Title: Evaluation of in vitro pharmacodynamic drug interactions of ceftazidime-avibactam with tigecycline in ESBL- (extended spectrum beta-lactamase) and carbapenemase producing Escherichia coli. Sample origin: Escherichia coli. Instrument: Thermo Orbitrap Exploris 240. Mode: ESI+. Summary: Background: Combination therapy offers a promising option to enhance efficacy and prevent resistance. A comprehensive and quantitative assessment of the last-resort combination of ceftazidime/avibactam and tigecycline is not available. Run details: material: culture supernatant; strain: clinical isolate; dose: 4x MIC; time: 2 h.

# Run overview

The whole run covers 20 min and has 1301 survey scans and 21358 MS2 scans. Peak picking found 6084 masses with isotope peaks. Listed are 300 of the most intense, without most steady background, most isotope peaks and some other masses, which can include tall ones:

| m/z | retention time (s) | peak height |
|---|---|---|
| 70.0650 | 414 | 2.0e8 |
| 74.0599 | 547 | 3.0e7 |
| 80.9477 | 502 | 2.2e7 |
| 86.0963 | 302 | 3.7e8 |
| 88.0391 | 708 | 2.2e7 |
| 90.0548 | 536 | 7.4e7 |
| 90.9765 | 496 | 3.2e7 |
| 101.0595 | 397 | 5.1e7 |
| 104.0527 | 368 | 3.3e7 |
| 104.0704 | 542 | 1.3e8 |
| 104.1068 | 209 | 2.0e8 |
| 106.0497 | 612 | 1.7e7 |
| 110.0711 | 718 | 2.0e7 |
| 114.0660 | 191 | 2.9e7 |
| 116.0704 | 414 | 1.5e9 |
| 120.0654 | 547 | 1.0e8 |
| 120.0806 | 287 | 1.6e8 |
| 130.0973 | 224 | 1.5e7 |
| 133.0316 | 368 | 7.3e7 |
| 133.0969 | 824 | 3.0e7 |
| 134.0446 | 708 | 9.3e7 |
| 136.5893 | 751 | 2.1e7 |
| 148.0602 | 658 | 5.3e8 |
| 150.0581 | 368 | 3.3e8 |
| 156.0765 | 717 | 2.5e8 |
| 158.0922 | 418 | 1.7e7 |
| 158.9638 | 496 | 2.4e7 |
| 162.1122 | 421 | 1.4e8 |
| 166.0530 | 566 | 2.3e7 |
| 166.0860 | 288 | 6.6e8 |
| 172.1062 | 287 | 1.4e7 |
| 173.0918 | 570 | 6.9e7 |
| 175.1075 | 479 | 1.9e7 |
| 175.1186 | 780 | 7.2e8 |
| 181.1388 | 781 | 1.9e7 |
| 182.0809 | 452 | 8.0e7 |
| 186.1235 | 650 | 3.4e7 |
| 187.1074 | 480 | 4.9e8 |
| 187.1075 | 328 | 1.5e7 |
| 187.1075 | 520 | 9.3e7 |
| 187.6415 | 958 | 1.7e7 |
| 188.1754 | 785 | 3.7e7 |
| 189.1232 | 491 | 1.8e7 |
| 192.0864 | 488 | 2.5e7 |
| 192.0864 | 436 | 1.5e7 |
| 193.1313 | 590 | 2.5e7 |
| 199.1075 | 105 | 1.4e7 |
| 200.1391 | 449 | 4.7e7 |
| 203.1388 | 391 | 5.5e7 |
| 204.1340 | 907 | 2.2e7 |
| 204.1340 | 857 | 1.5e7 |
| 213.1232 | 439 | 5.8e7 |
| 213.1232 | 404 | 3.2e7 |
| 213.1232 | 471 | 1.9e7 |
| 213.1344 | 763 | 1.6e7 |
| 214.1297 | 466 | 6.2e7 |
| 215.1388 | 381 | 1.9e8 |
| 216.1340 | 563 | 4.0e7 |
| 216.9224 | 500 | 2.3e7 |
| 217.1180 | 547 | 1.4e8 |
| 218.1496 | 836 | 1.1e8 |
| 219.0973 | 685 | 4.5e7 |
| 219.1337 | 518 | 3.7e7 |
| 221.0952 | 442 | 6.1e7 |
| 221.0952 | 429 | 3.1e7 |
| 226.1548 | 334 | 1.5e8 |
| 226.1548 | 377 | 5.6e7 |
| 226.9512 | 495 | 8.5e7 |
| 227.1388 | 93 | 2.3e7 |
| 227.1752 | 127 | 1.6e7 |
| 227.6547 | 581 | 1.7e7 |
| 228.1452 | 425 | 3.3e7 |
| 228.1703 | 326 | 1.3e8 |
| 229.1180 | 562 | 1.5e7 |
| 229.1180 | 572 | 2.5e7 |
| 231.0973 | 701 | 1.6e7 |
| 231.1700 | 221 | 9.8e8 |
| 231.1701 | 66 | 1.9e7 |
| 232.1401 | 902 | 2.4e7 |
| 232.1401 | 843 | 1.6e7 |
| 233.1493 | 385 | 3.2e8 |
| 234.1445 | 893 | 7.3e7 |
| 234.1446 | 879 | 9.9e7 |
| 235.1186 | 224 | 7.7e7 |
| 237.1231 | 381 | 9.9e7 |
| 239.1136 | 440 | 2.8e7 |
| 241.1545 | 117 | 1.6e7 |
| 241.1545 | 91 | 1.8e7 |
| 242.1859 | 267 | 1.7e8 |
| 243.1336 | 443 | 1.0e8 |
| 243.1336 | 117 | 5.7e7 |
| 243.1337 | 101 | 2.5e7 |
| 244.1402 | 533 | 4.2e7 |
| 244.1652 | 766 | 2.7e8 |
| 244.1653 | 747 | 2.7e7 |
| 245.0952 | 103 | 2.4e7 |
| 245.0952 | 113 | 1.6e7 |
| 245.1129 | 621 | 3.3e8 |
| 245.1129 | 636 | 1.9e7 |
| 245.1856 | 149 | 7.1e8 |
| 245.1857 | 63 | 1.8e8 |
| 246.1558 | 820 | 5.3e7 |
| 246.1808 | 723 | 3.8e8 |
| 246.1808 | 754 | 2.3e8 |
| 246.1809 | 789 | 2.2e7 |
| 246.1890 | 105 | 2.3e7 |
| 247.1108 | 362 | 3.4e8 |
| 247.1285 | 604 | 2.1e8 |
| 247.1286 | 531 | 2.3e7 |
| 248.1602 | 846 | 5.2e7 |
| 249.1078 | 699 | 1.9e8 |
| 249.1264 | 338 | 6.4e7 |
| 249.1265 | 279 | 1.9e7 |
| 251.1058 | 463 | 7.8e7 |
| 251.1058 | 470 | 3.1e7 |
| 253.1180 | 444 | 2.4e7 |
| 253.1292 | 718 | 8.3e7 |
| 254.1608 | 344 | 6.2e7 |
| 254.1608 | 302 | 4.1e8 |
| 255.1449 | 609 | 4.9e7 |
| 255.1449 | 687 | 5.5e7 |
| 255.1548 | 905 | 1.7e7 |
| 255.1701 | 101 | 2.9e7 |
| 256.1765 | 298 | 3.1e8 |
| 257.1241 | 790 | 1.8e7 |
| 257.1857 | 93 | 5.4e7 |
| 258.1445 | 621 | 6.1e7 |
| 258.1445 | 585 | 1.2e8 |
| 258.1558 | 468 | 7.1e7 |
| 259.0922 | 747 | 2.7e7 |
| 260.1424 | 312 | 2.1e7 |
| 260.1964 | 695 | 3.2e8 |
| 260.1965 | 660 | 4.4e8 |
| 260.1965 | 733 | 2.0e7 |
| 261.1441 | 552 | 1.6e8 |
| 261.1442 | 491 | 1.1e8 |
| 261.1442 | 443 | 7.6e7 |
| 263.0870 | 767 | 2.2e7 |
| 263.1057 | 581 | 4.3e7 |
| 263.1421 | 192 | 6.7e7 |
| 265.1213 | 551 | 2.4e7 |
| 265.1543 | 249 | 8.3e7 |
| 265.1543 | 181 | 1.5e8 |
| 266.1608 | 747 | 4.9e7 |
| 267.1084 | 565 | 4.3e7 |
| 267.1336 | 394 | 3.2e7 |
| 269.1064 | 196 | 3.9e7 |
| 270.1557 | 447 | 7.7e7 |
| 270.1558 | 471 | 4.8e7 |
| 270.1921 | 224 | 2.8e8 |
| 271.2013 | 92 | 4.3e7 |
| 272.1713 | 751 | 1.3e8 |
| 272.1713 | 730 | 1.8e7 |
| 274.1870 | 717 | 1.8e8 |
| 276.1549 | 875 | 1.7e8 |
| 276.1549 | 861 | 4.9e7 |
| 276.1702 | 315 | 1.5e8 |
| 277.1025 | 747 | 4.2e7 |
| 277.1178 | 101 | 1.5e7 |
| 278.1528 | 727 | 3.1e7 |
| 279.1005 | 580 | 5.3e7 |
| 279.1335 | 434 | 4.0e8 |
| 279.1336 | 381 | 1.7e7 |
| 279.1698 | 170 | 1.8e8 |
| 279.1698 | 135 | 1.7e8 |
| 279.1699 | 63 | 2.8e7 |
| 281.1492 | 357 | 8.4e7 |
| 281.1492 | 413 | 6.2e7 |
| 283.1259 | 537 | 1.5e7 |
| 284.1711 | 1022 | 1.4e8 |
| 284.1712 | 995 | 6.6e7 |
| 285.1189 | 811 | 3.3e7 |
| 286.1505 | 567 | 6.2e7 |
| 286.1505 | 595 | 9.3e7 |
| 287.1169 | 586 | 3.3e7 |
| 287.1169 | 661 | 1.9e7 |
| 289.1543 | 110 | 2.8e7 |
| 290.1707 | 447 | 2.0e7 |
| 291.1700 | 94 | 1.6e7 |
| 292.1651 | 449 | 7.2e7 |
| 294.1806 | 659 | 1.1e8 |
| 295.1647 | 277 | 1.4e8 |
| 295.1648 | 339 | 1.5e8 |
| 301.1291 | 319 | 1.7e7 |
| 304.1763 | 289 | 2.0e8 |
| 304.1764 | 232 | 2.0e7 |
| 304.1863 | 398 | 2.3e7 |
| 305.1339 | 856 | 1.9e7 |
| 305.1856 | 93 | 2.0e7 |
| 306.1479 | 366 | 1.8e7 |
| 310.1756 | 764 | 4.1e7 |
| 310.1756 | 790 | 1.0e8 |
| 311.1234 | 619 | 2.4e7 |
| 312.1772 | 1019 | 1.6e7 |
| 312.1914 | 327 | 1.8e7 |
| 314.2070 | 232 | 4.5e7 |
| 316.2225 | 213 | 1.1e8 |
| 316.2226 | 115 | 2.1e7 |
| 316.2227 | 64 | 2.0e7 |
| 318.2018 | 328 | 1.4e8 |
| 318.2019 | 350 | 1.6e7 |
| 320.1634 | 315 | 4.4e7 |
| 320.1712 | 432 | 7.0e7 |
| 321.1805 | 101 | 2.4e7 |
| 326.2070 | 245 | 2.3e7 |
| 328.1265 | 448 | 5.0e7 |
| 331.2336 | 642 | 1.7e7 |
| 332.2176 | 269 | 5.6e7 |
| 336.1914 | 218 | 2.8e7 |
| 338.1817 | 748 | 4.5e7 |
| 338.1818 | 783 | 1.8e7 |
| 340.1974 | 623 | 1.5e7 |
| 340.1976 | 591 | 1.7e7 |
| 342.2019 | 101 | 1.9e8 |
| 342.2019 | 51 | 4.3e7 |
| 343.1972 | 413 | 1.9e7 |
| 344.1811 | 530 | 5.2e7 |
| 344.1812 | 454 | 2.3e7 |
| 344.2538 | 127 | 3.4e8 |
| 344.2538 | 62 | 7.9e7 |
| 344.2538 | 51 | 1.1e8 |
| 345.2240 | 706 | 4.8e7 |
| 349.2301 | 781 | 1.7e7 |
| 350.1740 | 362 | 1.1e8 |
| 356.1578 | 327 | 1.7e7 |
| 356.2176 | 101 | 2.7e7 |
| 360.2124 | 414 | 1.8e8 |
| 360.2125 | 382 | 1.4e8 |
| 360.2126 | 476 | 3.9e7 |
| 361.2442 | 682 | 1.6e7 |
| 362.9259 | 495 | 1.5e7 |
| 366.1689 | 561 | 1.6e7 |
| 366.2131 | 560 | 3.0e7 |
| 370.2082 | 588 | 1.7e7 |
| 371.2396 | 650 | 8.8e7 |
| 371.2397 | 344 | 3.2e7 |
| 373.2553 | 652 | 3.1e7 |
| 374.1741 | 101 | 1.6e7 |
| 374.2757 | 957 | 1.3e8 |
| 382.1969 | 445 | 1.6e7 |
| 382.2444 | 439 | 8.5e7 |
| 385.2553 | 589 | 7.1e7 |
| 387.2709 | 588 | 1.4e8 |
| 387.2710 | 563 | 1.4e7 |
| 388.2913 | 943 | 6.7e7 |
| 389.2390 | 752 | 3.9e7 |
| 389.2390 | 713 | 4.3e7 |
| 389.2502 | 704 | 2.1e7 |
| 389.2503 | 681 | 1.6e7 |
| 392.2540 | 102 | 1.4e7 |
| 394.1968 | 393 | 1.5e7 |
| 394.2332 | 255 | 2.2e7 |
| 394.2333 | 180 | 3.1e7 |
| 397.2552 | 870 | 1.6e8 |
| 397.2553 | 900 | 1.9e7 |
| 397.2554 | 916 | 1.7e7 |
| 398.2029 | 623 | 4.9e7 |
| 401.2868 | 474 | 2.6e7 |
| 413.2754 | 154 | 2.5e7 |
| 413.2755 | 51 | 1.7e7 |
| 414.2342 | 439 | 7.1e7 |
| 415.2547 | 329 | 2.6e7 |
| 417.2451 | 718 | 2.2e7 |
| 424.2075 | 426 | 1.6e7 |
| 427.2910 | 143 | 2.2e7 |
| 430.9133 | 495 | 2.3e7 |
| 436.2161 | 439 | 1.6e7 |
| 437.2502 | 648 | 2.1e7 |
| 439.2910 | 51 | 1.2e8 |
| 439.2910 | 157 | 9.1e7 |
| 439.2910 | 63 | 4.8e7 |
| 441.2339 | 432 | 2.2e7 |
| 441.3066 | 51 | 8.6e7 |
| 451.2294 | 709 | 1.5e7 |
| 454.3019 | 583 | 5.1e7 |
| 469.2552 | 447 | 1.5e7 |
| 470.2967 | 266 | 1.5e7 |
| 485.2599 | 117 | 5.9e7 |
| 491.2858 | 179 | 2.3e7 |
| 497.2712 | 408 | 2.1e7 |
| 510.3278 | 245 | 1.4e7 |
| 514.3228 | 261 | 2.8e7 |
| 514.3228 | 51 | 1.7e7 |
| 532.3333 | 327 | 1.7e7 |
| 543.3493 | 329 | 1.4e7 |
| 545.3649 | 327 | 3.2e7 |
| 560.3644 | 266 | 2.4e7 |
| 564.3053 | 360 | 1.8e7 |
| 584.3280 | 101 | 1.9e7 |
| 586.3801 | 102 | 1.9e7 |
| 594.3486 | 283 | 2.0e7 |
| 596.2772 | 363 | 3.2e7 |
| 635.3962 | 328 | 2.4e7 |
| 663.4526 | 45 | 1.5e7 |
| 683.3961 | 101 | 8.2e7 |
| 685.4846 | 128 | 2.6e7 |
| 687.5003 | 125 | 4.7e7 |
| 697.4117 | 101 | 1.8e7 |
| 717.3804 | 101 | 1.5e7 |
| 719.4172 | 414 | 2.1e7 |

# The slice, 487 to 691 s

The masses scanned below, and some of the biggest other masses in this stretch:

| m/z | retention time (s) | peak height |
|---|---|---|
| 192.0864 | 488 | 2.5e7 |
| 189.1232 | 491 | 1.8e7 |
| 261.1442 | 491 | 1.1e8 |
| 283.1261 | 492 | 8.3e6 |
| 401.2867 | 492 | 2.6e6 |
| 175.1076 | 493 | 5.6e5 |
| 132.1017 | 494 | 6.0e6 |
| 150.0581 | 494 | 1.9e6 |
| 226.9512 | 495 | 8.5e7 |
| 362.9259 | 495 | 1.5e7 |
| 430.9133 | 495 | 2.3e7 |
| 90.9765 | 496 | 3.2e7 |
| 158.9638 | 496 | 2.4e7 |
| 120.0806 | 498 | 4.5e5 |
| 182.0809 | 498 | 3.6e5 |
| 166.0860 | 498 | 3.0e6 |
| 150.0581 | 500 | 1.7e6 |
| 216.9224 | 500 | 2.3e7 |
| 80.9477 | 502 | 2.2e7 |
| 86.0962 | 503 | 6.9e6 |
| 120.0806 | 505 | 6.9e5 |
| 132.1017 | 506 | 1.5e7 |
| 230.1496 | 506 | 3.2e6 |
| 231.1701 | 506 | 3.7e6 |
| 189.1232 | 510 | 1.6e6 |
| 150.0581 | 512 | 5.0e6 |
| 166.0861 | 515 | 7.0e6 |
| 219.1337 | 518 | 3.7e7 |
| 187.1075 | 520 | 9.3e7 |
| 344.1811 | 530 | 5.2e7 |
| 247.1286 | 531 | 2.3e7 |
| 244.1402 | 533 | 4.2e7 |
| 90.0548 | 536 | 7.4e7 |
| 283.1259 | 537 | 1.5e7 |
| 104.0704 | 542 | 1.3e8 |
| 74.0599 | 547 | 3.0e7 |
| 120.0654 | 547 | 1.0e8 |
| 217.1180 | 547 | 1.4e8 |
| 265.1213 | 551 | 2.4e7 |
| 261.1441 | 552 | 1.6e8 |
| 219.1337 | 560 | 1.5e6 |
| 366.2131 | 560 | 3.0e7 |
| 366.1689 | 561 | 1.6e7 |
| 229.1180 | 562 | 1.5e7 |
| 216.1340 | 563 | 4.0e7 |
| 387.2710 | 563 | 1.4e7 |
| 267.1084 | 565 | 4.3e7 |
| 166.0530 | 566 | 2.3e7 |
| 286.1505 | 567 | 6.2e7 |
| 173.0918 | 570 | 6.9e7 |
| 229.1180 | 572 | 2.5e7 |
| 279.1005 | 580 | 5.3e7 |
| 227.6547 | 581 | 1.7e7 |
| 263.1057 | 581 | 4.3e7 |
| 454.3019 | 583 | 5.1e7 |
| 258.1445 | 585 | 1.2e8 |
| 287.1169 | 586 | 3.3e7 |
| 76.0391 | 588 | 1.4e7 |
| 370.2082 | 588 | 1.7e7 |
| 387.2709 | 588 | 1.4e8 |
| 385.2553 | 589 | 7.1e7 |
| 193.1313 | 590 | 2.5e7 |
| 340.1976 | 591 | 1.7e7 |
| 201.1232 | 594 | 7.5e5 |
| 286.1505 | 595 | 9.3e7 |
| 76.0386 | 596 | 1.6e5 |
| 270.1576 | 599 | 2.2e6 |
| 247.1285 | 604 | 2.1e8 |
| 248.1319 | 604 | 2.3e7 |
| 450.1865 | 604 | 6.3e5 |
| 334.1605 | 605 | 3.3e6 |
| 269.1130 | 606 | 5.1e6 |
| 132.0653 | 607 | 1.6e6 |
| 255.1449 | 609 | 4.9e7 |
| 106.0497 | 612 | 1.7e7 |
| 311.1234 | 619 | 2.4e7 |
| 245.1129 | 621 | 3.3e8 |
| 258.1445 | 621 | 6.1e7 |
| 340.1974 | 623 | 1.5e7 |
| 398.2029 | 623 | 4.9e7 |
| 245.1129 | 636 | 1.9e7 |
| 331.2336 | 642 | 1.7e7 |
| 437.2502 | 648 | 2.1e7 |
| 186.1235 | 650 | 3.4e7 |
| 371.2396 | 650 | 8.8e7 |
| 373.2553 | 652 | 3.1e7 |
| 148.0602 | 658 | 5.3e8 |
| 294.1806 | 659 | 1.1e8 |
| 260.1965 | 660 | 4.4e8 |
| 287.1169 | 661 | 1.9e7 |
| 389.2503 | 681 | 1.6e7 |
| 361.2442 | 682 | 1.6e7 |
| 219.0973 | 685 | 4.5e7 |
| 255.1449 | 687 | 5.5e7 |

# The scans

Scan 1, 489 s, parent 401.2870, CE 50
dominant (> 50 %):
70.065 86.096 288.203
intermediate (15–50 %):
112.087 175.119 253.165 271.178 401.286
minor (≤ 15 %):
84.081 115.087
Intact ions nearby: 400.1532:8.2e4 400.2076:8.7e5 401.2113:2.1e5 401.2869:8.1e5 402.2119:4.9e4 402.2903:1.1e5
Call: [M+H]+ of C18H36N6O4: isoleucylleucylarginine, CCC(C)C(N)C(=O)NC(CC(C)C)C(=O)NC(CCCN=C(N)N)C(=O)O, or an isomer much like it. Likely class: Polypeptides.
Peak formulas, by exact mass: 70.065 C4H8N+ | 84.081 C5H10N+ | 86.096 C5H12N+ | 112.087 C5H10N3+ | 115.087 C5H11N2O+ | 175.119 C6H15N4O2+ | 253.165 C12H21N4O2+ | 288.203 C12H26N5O3+ | 401.286 precursor

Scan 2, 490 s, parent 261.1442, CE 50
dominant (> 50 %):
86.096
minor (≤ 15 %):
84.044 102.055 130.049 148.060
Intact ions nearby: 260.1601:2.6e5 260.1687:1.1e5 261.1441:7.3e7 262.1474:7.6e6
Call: Likely Leu-Glu, CC(C)CC(N)C(=O)NC(CCC(=O)O)C(=O)O or a close isomer (C11H20N2O5, [M+H]+).
Peak formulas, by exact mass: 84.044 C4H6NO+ | 86.096 C5H12N+ | 130.049 C5H8NO3+ | 148.060 C5H10NO4+

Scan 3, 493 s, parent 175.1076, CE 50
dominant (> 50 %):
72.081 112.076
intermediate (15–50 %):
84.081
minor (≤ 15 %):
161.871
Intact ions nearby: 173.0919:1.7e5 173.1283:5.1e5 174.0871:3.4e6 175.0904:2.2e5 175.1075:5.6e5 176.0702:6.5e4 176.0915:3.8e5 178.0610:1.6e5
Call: C7H15N2O3+; most likely C7H14N2O3 as [M+H]+. No structure assigned.
Peak formulas, by exact mass: 72.081 C4H10N+ | 84.081 C5H10N+ (C2H5NO3 lost) | 112.076 C6H10NO+ (CH5NO2 lost)

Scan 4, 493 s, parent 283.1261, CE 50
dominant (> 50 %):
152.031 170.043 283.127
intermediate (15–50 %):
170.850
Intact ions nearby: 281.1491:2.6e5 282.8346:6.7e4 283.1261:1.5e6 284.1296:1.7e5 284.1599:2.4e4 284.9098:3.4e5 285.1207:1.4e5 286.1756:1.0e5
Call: Comes out with scan 2, and together they fit one molecule, C11H20N2O5, as [M+H]+ there and [M+Na]+ here. That would make the ion C11H20N2NaO5+.
Peak formulas, by exact mass: 152.031 C5H7NNaO3+ | 170.043 C5H9NNaO4+ | 283.127 precursor

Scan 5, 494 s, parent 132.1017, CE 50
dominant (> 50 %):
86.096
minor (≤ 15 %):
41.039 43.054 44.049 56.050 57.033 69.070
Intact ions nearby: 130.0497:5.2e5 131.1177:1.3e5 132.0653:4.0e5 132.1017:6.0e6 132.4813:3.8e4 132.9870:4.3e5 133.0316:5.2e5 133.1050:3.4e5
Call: Formula C6H13NO2, ion [M+H]+. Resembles Leucine (CC(C)CC(N)C(=O)O) but not peak for peak; possibly an isomer. Ambiguous: Norleucine (CCCCC(N)C(=O)O) fits too.
Peak formulas, by exact mass: 41.039 C3H5+ (C3H9NO2 lost) | 43.054 C3H7+ (C3H7NO2 lost) | 44.049 C2H6N+ (C4H8O2 lost) | 69.070 C5H9+ (CH5NO2 lost) | 86.096 C5H12N+ (CH2O2 lost)

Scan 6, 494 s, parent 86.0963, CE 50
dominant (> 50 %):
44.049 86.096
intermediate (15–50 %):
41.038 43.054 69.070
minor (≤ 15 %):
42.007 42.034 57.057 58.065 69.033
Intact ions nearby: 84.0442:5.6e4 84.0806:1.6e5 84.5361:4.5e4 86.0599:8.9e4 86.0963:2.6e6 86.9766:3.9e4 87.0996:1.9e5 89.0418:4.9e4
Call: Composition C5H12N+; not identified further. Possibly formed in the source.
Peak formulas, by exact mass: 41.038 C3H5+ (C2H7N lost) | 42.034 C2H4N+ (C3H8 lost) | 43.054 C3H7+ (C2H5N lost) | 44.049 C2H6N+ (C3H6 lost) | 69.070 C5H9+ (NH3 lost) | 86.096 precursor

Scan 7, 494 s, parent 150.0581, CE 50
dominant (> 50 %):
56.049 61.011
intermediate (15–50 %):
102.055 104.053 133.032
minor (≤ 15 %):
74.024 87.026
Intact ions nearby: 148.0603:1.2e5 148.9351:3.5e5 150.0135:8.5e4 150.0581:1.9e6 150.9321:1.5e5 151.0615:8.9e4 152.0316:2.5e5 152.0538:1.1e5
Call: Methionine, C5H11NO2S, [M+H]+, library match (level 2). SMILES NC(CCSC)C(=O)O.
Peak formulas, by exact mass: 56.049 C3H6N+ (C2H6O2S lost) | 61.011 C2H5S+ (C3H7NO2 lost) | 74.024 C2H4NO2+ (C3H8S lost) | 87.026 C4H7S+ (CH5NO2 lost) | 102.055 C4H8NO2+ (CH4S lost) | 104.053 C4H10NS+ (CH2O2 lost) | 133.032 C5H9O2S+ (NH3 lost)

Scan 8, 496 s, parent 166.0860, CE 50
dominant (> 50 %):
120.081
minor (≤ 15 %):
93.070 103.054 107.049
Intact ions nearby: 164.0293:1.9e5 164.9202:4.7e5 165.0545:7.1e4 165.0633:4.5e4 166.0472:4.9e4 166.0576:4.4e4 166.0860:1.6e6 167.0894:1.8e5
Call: Putatively Phenylalanine (C9H11NO2, [M+H]+): NC(Cc1ccccc1)C(=O)O.
Peak formulas, by exact mass: 93.070 C7H9+ (C2H3NO2 lost) | 103.054 C8H7+ (CH5NO2 lost) | 107.049 C7H7O+ (C2H5NO lost) | 120.081 C8H10N+ (CH2O2 lost)

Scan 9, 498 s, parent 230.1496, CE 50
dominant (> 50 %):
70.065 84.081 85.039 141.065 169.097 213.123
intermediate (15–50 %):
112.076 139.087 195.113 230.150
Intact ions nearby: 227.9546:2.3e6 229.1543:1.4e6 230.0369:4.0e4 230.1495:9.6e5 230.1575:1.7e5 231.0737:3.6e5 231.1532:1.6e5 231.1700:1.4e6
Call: C10H20N3O3+; most likely C10H19N3O3 as [M+H]+. No structure assigned.
Peak formulas, by exact mass: 70.065 C4H8N+ | 84.081 C5H10N+ | 85.039 C3H5N2O+ | 112.076 C6H10NO+ | 139.087 C7H11N2O+ (C3H9NO2 lost) | 141.065 C6H9N2O2+ (C4H11NO lost) | 169.097 C8H13N2O2+ (C2H7NO lost) | 195.113 C10H15N2O2+ (H2O + NH3 lost) | 213.123 C10H17N2O3+ (NH3 lost) | 230.150 precursor
Ranked candidates for C10H19N3O3 [M+H]+: 13% CC(O)C1NC(=O)C(CCCCN)NC1=O (in silico) | 87% not listed

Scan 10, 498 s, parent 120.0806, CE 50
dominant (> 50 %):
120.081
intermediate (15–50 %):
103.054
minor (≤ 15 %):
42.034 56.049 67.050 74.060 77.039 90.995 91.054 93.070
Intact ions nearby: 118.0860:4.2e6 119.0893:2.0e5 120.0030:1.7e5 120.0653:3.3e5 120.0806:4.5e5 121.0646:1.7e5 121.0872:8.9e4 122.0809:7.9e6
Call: Composition C8H10N+; not identified further. Possibly formed in the source.
Peak formulas, by exact mass: 56.049 C3H6N+ (C5H4 lost) | 77.039 C6H5+ (C2H5N lost) | 91.054 C7H7+ (CH3N lost) | 93.070 C7H9+ (HCN lost) | 103.054 C8H7+ (NH3 lost) | 120.081 precursor

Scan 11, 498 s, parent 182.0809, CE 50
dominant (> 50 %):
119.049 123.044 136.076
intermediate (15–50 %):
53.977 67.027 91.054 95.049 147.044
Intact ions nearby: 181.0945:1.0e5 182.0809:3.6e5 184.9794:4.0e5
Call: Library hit: Tyrosine; C9H11NO3; [M+H]+; NC(Cc1ccc(O)cc1)C(=O)O.
Peak formulas, by exact mass: 91.054 C7H7+ benzyl/tropylium | 95.049 C6H7O+ from *c1ccc(O)cc1 | 119.049 C8H7O+ (CH5NO2 lost) | 123.044 C7H7O2+ (C2H5NO lost) | 136.076 C8H10NO+ tyrosine immonium | 147.044 C9H7O2+ (H2O + NH3 lost)

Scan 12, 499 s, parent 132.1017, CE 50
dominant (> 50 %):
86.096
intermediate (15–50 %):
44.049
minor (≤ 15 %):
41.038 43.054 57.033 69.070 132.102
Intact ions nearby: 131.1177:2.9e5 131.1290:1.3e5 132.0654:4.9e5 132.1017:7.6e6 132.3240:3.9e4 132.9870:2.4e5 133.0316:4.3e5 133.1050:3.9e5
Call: C6H13NO2, [M+H]+: Leucine or an isomer (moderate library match). CC(C)CC(N)C(=O)O The isomer Norleucine (CCCCC(N)C(=O)O) fits about as well.
Peak formulas, by exact mass: 41.038 C3H5+ (C3H9NO2 lost) | 43.054 C3H7+ (C3H7NO2 lost) | 44.049 C2H6N+ (C4H8O2 lost) | 69.070 C5H9+ (CH5NO2 lost) | 86.096 C5H12N+ (CH2O2 lost) | 132.102 precursor

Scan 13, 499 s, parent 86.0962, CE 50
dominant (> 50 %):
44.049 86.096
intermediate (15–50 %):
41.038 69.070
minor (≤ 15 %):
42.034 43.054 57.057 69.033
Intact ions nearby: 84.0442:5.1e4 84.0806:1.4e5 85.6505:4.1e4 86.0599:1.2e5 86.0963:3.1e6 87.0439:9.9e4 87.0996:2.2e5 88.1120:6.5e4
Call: Composition C5H12N+; not identified further. Possibly formed in the source.
Peak formulas, by exact mass: 41.038 C3H5+ (C2H7N lost) | 42.034 C2H4N+ (C3H8 lost) | 43.054 C3H7+ (C2H5N lost) | 44.049 C2H6N+ (C3H6 lost) | 69.070 C5H9+ (NH3 lost) | 86.096 precursor

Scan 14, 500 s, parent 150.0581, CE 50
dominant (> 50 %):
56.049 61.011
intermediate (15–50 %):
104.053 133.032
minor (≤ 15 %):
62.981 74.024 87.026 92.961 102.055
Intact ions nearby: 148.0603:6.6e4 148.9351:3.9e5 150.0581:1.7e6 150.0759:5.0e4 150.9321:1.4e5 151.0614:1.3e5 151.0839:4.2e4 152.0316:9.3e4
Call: [M+H]+, C5H11NO2S, CSCCC(N)C(=O)O, Methionine [level 2].
Peak formulas, by exact mass: 56.049 C3H6N+ (C2H6O2S lost) | 61.011 C2H5S+ (C3H7NO2 lost) | 74.024 C2H4NO2+ (C3H8S lost) | 87.026 C4H7S+ (CH5NO2 lost) | 102.055 C4H8NO2+ (CH4S lost) | 104.053 C4H10NS+ (CH2O2 lost) | 133.032 C5H9O2S+ (NH3 lost)

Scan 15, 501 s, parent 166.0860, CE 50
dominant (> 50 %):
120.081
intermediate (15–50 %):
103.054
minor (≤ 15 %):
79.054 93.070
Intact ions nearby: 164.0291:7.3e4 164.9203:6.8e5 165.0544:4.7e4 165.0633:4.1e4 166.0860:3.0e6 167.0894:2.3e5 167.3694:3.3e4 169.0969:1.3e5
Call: Phenylalanine, C9H11NO2, [M+H]+, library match (level 2). SMILES NC(Cc1ccccc1)C(=O)O.
Peak formulas, by exact mass: 79.054 C6H7+ (C3H5NO2 lost) | 93.070 C7H9+ (C2H3NO2 lost) | 103.054 C8H7+ (CH5NO2 lost) | 120.081 C8H10N+ (CH2O2 lost)

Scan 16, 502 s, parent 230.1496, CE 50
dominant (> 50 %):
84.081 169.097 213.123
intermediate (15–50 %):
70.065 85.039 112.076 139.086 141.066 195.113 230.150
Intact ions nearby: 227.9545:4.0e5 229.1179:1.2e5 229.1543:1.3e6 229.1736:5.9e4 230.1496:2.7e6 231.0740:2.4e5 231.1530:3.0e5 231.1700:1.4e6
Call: C10H20N3O3+; most likely C10H19N3O3 as [M+H]+. No structure assigned.
Peak formulas, by exact mass: 70.065 C4H8N+ | 84.081 C5H10N+ | 85.039 C3H5N2O+ | 112.076 C6H10NO+ | 139.086 C7H11N2O+ (C3H9NO2 lost) | 141.066 C6H9N2O2+ (C4H11NO lost) | 169.097 C8H13N2O2+ (C2H7NO lost) | 195.113 C10H15N2O2+ (H2O + NH3 lost) | 213.123 C10H17N2O3+ (NH3 lost) | 230.150 precursor
Ranked candidates for C10H19N3O3 [M+H]+: 13% CC(O)C1NC(=O)C(CCCCN)NC1=O (in silico) | 87% not listed

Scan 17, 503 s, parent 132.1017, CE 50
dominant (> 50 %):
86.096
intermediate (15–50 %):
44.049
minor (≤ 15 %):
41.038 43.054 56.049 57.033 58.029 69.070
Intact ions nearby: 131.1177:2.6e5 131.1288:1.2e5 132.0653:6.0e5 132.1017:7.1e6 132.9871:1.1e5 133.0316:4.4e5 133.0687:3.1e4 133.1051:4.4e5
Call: [M+H]+ of C6H13NO2. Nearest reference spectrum Leucine, CC(C)CC(N)C(=O)O; the fit is partial, so an isomer is as likely. The isomer Norleucine (CCCCC(N)C(=O)O) fits about as well.
Peak formulas, by exact mass: 41.038 C3H5+ (C3H9NO2 lost) | 43.054 C3H7+ (C3H7NO2 lost) | 44.049 C2H6N+ (C4H8O2 lost) | 69.070 C5H9+ (CH5NO2 lost) | 86.096 C5H12N+ (CH2O2 lost)

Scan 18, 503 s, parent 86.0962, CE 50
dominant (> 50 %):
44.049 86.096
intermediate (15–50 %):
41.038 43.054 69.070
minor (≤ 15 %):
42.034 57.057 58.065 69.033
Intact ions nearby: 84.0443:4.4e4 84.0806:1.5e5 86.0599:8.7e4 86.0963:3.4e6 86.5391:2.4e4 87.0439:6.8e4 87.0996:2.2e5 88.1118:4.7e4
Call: Composition C5H12N+; not identified further. Possibly formed in the source.
Peak formulas, by exact mass: 41.038 C3H5+ (C2H7N lost) | 43.054 C3H7+ (C2H5N lost) | 44.049 C2H6N+ (C3H6 lost) | 69.070 C5H9+ (NH3 lost) | 86.096 precursor

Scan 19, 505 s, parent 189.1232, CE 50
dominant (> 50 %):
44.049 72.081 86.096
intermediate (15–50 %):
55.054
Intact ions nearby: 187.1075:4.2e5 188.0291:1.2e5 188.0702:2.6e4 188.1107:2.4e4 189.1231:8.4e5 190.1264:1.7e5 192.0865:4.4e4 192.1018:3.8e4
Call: C8H17N2O3+; most likely C8H16N2O3 as [M+H]+. No structure assigned. Likely class: Carboxylic acids and derivatives.
Peak formulas, by exact mass: 44.049 C2H6N+ | 55.054 C4H7+ | 72.081 C4H10N+ | 86.096 C5H12N+

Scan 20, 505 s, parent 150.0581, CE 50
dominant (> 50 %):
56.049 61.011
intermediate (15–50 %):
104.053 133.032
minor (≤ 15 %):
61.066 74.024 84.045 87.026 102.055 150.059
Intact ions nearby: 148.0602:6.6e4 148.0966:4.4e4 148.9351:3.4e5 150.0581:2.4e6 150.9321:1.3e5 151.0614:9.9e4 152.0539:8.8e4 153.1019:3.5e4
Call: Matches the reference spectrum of Methionine. Formula C5H11NO2S, ion [M+H]+, structure CSCCC(N)C(=O)O.
Peak formulas, by exact mass: 56.049 C3H6N+ (C2H6O2S lost) | 61.011 C2H5S+ (C3H7NO2 lost) | 74.024 C2H4NO2+ (C3H8S lost) | 84.045 C4H6NO+ | 87.026 C4H7S+ (CH5NO2 lost) | 102.055 C4H8NO2+ (CH4S lost) | 104.053 C4H10NS+ (CH2O2 lost) | 133.032 C5H9O2S+ (NH3 lost) | 150.059 precursor

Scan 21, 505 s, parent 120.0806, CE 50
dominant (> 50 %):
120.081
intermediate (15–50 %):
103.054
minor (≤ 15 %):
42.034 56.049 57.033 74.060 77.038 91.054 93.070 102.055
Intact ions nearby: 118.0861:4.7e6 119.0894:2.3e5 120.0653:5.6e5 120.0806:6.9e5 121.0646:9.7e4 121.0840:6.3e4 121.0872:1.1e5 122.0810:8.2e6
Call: Composition C8H10N+; not identified further. Possibly formed in the source.
Peak formulas, by exact mass: 42.034 C2H4N+ (C6H6 lost) | 56.049 C3H6N+ (C5H4 lost) | 77.038 C6H5+ (C2H5N lost) | 91.054 C7H7+ (CH3N lost) | 93.070 C7H9+ (HCN lost) | 103.054 C8H7+ (NH3 lost) | 120.081 precursor

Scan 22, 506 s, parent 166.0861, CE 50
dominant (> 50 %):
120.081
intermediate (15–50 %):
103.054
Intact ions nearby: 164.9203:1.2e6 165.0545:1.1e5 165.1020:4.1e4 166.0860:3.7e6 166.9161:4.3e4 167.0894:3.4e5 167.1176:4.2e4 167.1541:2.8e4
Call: Putatively Phenylalanine (C9H11NO2, [M+H]+): NC(Cc1ccccc1)C(=O)O.
Peak formulas, by exact mass: 103.054 C8H7+ (CH5NO2 lost) | 120.081 C8H10N+ (CH2O2 lost)

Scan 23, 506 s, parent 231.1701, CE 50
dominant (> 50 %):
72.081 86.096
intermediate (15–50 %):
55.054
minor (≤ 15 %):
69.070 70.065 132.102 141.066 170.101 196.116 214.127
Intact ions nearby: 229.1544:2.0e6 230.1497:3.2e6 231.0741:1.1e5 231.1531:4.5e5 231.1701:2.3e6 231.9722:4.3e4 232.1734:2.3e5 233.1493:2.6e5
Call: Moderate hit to ValylIsoleucine, CCC(C)C(NC(=O)C(N)C(C)C)C(=O)O; C11H22N2O3 as [M+H]+. The formula is firmer than the structure.
Peak formulas, by exact mass: 55.054 C4H7+ | 70.065 C4H8N+ | 72.081 C4H10N+ | 86.096 C5H12N+ | 132.102 C6H14NO2+ (C5H9NO lost)

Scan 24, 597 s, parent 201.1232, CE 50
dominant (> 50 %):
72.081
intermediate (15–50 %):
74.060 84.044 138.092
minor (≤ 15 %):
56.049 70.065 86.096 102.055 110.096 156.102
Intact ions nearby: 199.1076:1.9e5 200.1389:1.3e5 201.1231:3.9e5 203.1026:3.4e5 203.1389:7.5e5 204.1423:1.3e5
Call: Composition C9H17N2O3+; not identified further.
Peak formulas, by exact mass: 56.049 C3H6N+ | 70.065 C4H8N+ | 72.081 C4H10N+ | 74.060 C3H8NO+ | 84.044 C4H6NO+ | 86.096 C5H12N+ | 102.055 C4H8NO2+ (C5H9NO lost) | 110.096 C7H12N+ (C2H5NO3 lost) | 156.102 C8H14NO2+ (CH3NO lost)
Ranked candidates: 24% 3-[(1R)-1-hydroxyethyl]-6-propan-2-ylpiperazine-2,5-dione, CC(C)C1NC(=O)C(C(C)O)NC1=O as [M+H]+ | 3% valylthreonine, CC(C)C(N)C(=O)NC(C(=O)O)C(C)O as [M+H-H2O]+ | 73% not listed

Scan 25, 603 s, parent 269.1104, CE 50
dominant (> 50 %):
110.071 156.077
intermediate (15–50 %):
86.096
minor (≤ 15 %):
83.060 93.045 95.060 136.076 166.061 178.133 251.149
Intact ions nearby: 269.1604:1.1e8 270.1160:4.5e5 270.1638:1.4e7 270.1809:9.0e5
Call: Composition C10H18N2NaO5+; not identified further. Another ion of the same compound would help confirm this. The spectrum may be mixed.

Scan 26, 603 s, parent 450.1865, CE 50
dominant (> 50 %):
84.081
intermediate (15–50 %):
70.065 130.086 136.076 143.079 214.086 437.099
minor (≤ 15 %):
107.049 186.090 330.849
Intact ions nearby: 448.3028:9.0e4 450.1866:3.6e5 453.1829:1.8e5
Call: Low-mass fragments fit 136.076 C8H10NO+, 130.086 C6H12NO2+, 107.049 C7H7O+, 84.081 C5H10N+, 70.065 C4H8N+.

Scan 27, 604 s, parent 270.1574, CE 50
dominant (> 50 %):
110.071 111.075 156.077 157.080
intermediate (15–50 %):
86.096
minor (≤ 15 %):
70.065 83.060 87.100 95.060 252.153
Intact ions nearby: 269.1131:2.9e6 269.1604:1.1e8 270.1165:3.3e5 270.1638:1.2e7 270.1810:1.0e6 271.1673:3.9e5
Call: Low-mass fragments fit 156.077 C6H10N3O2+, 110.071 C5H8N3+, 95.060 C5H7N2+, 86.096 C5H12N+, 83.060 C4H7N2+, 70.065 C4H8N+. The spectrum may be mixed.

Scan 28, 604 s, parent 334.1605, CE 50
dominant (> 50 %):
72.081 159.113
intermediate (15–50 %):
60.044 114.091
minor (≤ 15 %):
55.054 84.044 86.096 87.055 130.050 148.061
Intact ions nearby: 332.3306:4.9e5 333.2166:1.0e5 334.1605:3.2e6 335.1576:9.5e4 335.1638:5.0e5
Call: Tentatively Ser-Val-Glu, CC(C)C(NC(=O)C(N)CO)C(=O)NC(CCC(=O)O)C(=O)O or a related isomer (C13H23N3O7, [M+H]+).
Peak formulas, by exact mass: 55.054 C4H7+ | 60.044 C2H6NO+ | 72.081 C4H10N+ | 84.044 C4H6NO+ | 86.096 C5H12N+ | 87.055 C3H7N2O+ | 114.091 C6H12NO+ | 130.050 C5H8NO3+ | 148.061 C5H10NO4+ | 159.113 C7H15N2O2+

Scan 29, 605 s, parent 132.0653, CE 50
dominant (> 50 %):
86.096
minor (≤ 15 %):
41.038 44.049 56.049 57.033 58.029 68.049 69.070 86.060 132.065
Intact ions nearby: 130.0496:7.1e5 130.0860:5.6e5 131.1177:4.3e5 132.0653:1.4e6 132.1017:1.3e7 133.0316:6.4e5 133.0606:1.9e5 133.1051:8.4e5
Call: Composition C5H10NO3+; not identified further. Some main peaks are unassigned, so the spectrum may be mixed. The spectrum may be mixed.

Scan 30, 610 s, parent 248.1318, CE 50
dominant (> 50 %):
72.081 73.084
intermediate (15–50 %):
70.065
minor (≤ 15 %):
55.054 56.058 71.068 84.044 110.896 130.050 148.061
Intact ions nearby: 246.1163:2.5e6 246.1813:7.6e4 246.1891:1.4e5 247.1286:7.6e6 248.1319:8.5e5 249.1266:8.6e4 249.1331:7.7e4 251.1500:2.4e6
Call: Tentatively Val-Glu, CC(C)C(N)C(=O)NC(CCC(=O)O)C(=O)O or a related isomer (C10H18N2O5, [M+H]+). What was isolated is the M+1 isotope of that ion.

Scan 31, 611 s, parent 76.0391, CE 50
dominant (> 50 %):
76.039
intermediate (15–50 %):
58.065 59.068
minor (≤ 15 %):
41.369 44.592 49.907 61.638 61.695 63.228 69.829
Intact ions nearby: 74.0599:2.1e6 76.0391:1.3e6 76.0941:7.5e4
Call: Tentative composition C2H6NO2+. Some main peaks are unassigned, so the spectrum may be mixed.

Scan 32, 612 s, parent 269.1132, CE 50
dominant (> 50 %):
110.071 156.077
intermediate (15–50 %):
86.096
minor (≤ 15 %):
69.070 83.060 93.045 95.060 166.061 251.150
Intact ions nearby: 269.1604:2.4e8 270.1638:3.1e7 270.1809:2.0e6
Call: Low-mass fragments fit 110.071 C5H8N3+, 95.060 C5H7N2+, 86.096 C5H12N+. The spectrum may be mixed.

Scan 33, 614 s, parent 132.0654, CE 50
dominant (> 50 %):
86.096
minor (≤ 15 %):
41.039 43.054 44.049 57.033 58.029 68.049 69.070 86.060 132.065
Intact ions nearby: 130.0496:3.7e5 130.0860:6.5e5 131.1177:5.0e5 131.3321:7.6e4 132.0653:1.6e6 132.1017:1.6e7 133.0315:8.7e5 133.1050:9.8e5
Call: Composition C5H10NO3+; not identified further. Some main peaks are unassigned, so the spectrum may be mixed. The spectrum may be mixed.

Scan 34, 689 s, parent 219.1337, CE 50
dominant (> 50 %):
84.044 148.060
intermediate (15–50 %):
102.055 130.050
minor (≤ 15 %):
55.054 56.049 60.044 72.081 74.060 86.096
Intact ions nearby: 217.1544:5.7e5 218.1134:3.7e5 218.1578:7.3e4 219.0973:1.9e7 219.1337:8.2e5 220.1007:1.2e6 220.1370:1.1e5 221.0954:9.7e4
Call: C9H19N2O4+; most likely C9H18N2O4 as [M+H]+. No structure assigned. Likely class: Carboxylic acids and derivatives.
Peak formulas, by exact mass: 56.049 C3H6N+ | 60.044 C2H6NO+ | 72.081 C4H10N+ | 74.060 C3H8NO+ | 84.044 C4H6NO+ | 86.096 C5H12N+ | 102.055 C4H8NO2+ | 130.050 C5H8NO3+ (C4H11NO lost) | 148.060 C5H10NO4+ (C4H9N lost)

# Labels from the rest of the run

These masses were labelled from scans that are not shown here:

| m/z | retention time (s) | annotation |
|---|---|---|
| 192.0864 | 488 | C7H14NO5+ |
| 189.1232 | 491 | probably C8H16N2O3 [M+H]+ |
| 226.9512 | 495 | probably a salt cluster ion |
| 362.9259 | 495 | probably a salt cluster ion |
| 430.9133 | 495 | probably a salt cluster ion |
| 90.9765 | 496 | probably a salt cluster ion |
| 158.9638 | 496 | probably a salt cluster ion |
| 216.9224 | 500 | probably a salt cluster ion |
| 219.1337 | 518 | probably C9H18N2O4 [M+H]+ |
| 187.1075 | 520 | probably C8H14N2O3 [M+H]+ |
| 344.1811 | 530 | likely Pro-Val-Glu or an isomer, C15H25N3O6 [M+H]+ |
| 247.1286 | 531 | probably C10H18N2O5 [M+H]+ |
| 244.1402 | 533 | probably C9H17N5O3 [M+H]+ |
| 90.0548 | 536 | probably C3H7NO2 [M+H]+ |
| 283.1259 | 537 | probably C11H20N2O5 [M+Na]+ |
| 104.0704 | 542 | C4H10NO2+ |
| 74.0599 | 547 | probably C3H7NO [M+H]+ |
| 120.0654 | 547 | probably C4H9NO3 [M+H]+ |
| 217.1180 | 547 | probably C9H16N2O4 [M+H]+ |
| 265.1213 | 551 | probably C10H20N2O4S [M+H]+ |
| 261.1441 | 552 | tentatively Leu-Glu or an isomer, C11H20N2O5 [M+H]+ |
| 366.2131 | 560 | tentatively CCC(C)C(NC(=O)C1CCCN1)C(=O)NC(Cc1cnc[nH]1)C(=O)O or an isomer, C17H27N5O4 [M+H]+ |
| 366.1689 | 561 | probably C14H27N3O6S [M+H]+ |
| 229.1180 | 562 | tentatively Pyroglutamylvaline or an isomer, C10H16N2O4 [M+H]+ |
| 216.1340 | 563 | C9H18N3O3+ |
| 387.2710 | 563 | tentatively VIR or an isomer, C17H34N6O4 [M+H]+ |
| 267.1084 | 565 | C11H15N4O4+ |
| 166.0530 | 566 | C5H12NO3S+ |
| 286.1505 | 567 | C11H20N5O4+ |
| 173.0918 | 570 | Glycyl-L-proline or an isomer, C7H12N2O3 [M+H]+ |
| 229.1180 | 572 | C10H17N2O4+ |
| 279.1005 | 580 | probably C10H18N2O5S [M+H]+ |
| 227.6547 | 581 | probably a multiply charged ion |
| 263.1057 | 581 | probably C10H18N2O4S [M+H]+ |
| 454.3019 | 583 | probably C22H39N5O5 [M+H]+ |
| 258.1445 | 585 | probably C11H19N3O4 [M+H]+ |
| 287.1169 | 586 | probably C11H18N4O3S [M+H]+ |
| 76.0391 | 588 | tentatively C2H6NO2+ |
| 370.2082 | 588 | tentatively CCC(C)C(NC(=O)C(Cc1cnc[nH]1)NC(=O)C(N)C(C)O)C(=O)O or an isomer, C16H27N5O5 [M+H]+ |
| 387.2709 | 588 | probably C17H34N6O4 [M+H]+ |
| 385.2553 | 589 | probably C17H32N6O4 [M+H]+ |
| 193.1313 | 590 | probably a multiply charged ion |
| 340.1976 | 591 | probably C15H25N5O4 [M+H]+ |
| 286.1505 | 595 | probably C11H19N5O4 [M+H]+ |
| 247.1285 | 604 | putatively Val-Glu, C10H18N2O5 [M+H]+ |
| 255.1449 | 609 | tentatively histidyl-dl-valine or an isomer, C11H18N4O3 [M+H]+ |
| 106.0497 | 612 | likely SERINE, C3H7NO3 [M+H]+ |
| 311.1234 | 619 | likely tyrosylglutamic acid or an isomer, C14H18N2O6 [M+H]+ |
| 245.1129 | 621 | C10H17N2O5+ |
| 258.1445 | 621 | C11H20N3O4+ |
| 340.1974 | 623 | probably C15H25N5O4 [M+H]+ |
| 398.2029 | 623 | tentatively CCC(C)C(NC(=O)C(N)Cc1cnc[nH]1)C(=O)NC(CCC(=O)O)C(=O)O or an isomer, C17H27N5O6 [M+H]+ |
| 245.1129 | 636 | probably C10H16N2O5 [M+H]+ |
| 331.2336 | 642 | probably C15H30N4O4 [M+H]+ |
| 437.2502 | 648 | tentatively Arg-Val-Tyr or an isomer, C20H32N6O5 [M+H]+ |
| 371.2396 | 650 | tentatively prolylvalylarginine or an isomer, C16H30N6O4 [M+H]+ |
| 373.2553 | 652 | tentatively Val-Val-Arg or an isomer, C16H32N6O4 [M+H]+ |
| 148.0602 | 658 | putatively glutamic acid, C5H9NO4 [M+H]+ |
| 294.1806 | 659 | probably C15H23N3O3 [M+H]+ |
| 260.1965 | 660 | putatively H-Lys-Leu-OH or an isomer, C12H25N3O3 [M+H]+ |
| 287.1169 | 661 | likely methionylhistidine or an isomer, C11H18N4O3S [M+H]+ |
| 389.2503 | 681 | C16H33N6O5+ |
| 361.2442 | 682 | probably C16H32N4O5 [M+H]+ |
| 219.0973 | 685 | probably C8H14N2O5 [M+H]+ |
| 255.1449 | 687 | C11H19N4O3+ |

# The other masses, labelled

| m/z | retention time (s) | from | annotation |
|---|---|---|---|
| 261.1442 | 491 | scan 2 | likely Leu-Glu or an isomer, C11H20N2O5 [M+H]+ |
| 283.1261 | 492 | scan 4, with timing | probably [M+Na]+ of the molecule that gives 261.1442 (likely Leu-Glu or an isomer) |
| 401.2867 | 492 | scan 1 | isoleucylleucylarginine or an isomer, C18H36N6O4 [M+H]+ |
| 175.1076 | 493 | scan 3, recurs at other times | probably C7H14N2O3 [M+H]+ (perhaps background, or a peak's tail) |
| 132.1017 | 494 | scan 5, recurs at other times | tentatively Leucine or an isomer, C6H13NO2 [M+H]+ (perhaps background, or a peak's tail) |
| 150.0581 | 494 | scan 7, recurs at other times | putatively Methionine, C5H11NO2S [M+H]+ (perhaps background, or a peak's tail) |
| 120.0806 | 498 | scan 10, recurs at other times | C8H10N+ (perhaps background, or a peak's tail) |
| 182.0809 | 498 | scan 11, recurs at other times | putatively Tyrosine, C9H11NO3 [M+H]+ (perhaps background, or a peak's tail) |
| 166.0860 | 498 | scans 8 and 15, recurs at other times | putatively Phenylalanine, C9H11NO2 [M+H]+ (perhaps background, or a peak's tail) |
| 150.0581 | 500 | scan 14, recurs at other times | putatively Methionine, C5H11NO2S [M+H]+ (perhaps background, or a peak's tail) |
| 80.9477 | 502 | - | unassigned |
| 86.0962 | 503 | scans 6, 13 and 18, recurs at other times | C5H12N+ (perhaps background, or a peak's tail) |
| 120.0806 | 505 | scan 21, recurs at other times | C8H10N+ (perhaps background, or a peak's tail) |
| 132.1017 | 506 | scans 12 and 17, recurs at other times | tentatively Leucine or an isomer, C6H13NO2 [M+H]+ (perhaps background, or a peak's tail) |
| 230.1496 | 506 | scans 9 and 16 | probably C10H19N3O3 [M+H]+ |
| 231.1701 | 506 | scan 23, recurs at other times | tentatively ValylIsoleucine or an isomer, C11H22N2O3 [M+H]+ (perhaps background, or a peak's tail) |
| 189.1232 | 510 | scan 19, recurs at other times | probably C8H16N2O3 [M+H]+ (perhaps background, or a peak's tail) |
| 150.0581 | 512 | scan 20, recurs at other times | putatively Methionine, C5H11NO2S [M+H]+ (perhaps background, or a peak's tail) |
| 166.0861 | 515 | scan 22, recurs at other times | putatively Phenylalanine, C9H11NO2 [M+H]+ (perhaps background, or a peak's tail) |
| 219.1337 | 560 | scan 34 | probably C9H18N2O4 [M+H]+ |
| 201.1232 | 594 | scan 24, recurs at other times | C9H17N2O3+ (perhaps background, or a peak's tail) |
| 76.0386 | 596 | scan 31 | tentatively C2H6NO2+ (the spectrum may be mixed) |
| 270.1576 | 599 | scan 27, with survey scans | probably an isotope peak of 269.1605 |
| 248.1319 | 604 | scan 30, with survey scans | probably an isotope peak of 247.1285 |
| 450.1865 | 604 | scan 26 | unassigned |
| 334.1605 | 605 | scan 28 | tentatively Ser-Val-Glu or an isomer, C13H23N3O7 [M+H]+ |
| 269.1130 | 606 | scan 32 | unassigned |
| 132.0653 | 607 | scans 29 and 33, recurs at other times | probably C5H10NO3+ (the spectrum may be mixed) (perhaps background, or a peak's tail) |
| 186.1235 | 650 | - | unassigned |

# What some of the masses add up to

- At 491 s, 2 masses probably come from one molecule, likely Leu-Glu or an isomer (C11H20N2O5): 261.1442 [M+H]+ and 283.1261 [M+Na]+.